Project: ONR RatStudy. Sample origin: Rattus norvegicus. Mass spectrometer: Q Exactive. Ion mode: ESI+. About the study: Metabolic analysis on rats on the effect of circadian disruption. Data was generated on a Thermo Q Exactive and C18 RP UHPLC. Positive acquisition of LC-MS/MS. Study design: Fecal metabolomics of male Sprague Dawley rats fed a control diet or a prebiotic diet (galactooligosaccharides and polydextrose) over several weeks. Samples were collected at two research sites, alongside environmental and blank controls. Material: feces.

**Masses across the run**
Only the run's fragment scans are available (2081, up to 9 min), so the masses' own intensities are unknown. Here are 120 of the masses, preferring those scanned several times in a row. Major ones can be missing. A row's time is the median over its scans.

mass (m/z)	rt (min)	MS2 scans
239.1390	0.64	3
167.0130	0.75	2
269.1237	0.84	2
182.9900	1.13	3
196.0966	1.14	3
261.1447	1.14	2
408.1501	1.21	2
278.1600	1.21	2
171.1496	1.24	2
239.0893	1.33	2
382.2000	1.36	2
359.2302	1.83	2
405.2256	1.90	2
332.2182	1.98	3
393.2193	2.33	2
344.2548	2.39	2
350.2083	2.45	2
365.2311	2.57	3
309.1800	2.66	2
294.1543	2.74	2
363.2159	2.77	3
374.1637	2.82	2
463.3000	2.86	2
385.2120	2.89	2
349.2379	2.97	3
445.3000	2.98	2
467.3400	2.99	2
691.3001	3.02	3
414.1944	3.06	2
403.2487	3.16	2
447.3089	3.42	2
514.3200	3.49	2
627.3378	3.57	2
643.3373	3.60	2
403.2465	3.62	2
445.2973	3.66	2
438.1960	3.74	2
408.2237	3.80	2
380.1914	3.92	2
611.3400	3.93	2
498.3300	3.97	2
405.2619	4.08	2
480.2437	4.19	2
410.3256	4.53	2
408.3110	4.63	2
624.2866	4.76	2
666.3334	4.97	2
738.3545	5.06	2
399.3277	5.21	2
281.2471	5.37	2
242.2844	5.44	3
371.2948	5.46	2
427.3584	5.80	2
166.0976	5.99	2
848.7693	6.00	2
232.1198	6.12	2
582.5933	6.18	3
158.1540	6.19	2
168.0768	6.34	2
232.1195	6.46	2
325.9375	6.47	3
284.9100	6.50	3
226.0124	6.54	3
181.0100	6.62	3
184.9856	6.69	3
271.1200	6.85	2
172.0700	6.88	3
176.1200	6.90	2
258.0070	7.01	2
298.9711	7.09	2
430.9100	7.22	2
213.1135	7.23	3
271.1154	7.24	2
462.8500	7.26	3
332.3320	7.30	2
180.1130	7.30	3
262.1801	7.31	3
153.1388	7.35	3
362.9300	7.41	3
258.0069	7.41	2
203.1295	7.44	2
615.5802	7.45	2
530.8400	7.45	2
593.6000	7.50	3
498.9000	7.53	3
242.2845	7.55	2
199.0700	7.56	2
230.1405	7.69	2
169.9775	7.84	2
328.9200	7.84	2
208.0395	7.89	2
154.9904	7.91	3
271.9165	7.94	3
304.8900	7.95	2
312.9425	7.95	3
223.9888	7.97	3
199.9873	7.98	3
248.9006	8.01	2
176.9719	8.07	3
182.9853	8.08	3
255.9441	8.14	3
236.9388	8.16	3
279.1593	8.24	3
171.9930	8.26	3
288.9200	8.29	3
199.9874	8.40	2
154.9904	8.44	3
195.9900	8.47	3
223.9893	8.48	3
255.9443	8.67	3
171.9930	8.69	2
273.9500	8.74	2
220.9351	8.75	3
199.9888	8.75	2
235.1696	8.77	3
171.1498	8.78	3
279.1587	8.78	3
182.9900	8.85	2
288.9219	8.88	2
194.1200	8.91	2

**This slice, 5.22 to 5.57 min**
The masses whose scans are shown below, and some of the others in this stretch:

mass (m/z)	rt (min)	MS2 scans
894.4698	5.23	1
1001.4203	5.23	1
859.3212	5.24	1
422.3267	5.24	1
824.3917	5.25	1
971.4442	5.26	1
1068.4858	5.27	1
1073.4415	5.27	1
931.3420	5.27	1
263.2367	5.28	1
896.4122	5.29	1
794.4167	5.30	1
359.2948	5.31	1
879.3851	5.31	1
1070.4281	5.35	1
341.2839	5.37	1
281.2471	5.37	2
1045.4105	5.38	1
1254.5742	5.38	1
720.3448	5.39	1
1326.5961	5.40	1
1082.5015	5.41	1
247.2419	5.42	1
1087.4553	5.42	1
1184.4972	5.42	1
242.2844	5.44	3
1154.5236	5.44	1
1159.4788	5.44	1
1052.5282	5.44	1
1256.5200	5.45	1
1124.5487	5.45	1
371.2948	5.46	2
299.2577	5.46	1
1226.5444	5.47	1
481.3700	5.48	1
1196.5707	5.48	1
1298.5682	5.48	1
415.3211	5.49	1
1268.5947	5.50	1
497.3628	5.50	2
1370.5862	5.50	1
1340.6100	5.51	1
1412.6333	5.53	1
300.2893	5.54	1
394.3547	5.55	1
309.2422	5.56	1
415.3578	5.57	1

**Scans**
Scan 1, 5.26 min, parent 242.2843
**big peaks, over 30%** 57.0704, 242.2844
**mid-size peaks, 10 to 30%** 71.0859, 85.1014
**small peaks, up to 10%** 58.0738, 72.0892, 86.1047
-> Assigned product ions: 71.0859 C5H11+, 57.0704 C4H9+. Composition C16H36N+; not identified further. Estimated probability 1.00. Likely class: Organonitrogen compounds.

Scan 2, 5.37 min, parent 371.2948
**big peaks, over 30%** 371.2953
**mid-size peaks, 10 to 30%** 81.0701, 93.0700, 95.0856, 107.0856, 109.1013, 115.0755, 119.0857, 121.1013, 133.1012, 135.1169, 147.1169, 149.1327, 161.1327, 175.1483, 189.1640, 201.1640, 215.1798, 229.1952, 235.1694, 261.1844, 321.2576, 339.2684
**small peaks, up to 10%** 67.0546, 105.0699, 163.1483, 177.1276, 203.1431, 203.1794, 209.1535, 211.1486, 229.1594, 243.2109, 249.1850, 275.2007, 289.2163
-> Fragments: 135.1169 C10H15+, 81.0701 C6H9+. Composition C25H39O2+; not identified further. Estimated probability 1.00. Likely class: Steroids and steroid derivatives.

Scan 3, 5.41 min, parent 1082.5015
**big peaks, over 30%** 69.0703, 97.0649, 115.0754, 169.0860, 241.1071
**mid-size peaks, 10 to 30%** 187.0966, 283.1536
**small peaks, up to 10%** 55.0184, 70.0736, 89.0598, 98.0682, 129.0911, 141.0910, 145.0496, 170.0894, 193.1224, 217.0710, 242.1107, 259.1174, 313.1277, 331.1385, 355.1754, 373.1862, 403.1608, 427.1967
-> Fragments with one fitting formula: 89.0598 C4H9O2+, 69.0703 C5H9+. Formula: undetermined. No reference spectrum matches.

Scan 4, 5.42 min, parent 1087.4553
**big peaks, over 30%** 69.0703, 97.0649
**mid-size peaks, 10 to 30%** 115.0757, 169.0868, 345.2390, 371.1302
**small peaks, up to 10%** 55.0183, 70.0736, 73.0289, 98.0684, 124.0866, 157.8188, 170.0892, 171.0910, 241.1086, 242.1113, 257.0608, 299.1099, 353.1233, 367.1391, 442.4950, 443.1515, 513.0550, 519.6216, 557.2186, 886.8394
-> Fragments with one fitting formula: 124.0866 C6H10N3+, 115.0757 C6H11O2+, 69.0703 C5H9+. Formula: undetermined. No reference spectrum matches.

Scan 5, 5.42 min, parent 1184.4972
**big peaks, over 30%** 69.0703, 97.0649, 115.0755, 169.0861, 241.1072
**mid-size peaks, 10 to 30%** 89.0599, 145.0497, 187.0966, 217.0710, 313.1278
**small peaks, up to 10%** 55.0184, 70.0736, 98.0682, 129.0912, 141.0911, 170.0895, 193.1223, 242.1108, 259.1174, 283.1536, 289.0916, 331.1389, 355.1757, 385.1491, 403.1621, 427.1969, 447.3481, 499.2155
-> Fragments with one fitting formula: 89.0599 C4H9O2+, 69.0703 C5H9+. Formula: undetermined. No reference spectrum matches.

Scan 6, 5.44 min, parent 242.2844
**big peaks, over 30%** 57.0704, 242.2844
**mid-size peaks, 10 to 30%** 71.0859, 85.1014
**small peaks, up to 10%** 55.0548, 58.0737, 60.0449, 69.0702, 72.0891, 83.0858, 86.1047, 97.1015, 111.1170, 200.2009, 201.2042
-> Fragments: 85.1014 C6H13+, 71.0859 C5H11+, 69.0702 C5H9+, 57.0704 C4H9+. Composition C16H36N+; not identified further. Estimated probability 1.00. Likely class: Organonitrogen compounds.

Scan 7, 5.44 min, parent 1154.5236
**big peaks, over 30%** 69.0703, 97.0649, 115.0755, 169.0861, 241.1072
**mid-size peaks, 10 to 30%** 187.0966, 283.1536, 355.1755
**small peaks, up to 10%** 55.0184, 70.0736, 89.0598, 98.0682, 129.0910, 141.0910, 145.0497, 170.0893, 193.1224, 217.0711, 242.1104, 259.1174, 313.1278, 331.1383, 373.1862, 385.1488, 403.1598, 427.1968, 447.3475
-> Fragments with one fitting formula: 89.0598 C4H9O2+, 69.0703 C5H9+. Formula: undetermined. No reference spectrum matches.

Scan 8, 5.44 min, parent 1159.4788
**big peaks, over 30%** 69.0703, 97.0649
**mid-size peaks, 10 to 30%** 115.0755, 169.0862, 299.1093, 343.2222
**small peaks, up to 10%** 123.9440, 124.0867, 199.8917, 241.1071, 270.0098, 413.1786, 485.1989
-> Fragments with one fitting formula: 124.0867 C6H10N3+, 69.0703 C5H9+. Formula: undetermined. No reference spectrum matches.

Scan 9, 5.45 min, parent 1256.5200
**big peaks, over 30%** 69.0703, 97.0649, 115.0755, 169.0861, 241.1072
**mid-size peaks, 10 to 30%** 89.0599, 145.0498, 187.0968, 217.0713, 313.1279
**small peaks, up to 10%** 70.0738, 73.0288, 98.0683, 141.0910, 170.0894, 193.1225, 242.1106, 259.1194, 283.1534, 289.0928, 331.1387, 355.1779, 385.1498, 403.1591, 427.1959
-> Fragments with one fitting formula: 89.0599 C4H9O2+, 69.0703 C5H9+. Formula: undetermined. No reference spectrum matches.

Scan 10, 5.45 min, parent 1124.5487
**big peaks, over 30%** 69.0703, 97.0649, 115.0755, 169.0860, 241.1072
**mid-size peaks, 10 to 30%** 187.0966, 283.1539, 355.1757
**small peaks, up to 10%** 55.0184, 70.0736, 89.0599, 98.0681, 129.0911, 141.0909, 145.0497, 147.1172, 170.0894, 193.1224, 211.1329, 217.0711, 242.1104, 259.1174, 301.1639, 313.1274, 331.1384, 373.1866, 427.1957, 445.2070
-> Fragment formulas: 169.0860 C9H13O3+, 97.0649 C6H9O+, 69.0703 C5H9+. Tentative composition C52H86NO25+. Estimated probability 0.53.

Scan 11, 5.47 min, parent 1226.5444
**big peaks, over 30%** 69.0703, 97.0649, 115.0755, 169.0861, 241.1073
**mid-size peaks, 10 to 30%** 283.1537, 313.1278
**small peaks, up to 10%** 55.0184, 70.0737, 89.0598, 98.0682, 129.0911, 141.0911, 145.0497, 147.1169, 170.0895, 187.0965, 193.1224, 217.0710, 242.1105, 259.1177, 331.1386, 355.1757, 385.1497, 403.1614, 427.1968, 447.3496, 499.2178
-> Fragments with one fitting formula: 89.0598 C4H9O2+, 69.0703 C5H9+. Formula: undetermined. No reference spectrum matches.

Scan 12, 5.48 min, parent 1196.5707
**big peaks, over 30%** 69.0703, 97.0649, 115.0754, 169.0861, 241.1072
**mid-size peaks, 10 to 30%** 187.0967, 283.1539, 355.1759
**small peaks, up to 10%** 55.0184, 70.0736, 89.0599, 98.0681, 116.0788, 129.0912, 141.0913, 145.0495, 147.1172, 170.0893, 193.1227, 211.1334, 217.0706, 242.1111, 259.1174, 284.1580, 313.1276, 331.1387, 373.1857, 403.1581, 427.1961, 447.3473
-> Fragments with one fitting formula: 89.0599 C4H9O2+, 69.0703 C5H9+. Formula: undetermined. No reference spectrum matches.

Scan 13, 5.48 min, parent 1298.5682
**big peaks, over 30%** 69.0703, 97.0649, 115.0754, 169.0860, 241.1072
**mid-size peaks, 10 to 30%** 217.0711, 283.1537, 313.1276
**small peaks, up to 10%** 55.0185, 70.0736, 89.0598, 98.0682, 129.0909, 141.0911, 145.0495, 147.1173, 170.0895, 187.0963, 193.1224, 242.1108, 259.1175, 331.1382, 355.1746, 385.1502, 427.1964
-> Fragments with one fitting formula: 89.0598 C4H9O2+, 69.0703 C5H9+. Formula: undetermined. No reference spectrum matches.

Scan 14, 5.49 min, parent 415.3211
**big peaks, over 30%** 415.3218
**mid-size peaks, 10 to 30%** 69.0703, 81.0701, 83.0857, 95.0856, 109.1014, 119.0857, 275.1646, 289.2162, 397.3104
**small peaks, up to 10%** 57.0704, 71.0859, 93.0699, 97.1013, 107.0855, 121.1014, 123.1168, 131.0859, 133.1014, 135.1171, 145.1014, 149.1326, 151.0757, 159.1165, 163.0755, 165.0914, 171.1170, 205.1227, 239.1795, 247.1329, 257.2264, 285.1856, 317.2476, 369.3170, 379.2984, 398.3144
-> Fragment formulas: 397.3104 C27H41O2+, 289.2162 C19H29O2+. Composition C27H43O3+; not identified further. Estimated probability 1.00.

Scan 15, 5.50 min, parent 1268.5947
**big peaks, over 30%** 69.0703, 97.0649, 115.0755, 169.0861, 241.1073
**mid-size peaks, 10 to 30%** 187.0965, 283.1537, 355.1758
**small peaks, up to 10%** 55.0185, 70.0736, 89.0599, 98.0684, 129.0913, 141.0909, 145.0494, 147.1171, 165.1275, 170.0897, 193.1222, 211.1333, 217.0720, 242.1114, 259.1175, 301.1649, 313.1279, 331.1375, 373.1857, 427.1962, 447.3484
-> Fragments with one fitting formula: 89.0599 C4H9O2+, 69.0703 C5H9+. Formula: undetermined. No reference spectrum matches.

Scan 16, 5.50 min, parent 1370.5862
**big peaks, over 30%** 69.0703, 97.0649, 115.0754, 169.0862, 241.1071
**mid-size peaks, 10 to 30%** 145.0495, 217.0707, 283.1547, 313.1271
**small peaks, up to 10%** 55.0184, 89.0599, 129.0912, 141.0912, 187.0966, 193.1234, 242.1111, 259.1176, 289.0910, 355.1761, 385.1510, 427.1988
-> Fragments with one fitting formula: 89.0599 C4H9O2+, 69.0703 C5H9+. Formula: undetermined. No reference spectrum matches.

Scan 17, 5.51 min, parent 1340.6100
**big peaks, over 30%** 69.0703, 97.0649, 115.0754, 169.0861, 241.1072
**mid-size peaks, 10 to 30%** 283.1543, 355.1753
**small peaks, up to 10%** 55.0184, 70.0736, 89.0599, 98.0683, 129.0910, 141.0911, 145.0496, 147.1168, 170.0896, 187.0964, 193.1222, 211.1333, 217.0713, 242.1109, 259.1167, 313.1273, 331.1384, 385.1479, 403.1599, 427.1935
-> Fragments with one fitting formula: 89.0599 C4H9O2+, 69.0703 C5H9+. Formula: undetermined. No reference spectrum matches.

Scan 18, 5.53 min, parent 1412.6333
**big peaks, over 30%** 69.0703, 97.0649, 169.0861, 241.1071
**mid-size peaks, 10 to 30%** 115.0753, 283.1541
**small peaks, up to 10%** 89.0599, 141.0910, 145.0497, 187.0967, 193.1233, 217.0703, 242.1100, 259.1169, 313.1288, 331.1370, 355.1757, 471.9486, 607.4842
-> Fragments with one fitting formula: 89.0599 C4H9O2+, 69.0703 C5H9+. Formula: undetermined. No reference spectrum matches.

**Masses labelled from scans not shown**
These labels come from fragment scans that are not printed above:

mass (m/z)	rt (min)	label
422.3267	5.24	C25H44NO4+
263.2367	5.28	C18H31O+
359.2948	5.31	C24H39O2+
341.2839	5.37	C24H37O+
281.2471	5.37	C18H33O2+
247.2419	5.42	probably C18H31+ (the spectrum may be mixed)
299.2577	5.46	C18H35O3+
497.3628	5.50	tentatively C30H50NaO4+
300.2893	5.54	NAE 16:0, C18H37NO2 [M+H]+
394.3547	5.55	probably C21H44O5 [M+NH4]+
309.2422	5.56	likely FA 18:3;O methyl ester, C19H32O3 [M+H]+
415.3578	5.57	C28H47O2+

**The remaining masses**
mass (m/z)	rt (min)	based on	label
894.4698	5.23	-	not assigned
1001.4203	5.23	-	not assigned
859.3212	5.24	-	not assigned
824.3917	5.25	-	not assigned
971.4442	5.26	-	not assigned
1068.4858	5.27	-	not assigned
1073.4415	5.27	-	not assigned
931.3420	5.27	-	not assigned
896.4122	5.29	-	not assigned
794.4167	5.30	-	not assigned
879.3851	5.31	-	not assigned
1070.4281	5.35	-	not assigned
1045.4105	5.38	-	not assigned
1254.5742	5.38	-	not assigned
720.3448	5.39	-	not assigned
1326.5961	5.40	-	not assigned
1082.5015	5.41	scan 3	not assigned
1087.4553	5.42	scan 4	not assigned
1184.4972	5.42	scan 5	not assigned
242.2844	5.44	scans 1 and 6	C16H36N+
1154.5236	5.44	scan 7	not assigned
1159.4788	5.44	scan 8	not assigned
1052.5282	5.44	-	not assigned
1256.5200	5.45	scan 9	not assigned
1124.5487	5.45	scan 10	tentatively C52H86NO25+
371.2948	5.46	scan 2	C25H39O2+
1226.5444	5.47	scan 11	not assigned
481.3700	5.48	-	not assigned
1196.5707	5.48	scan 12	not assigned
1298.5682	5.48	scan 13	not assigned
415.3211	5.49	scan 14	C27H43O3+
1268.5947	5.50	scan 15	not assigned
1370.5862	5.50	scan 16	not assigned
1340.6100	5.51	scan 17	not assigned
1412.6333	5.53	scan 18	not assigned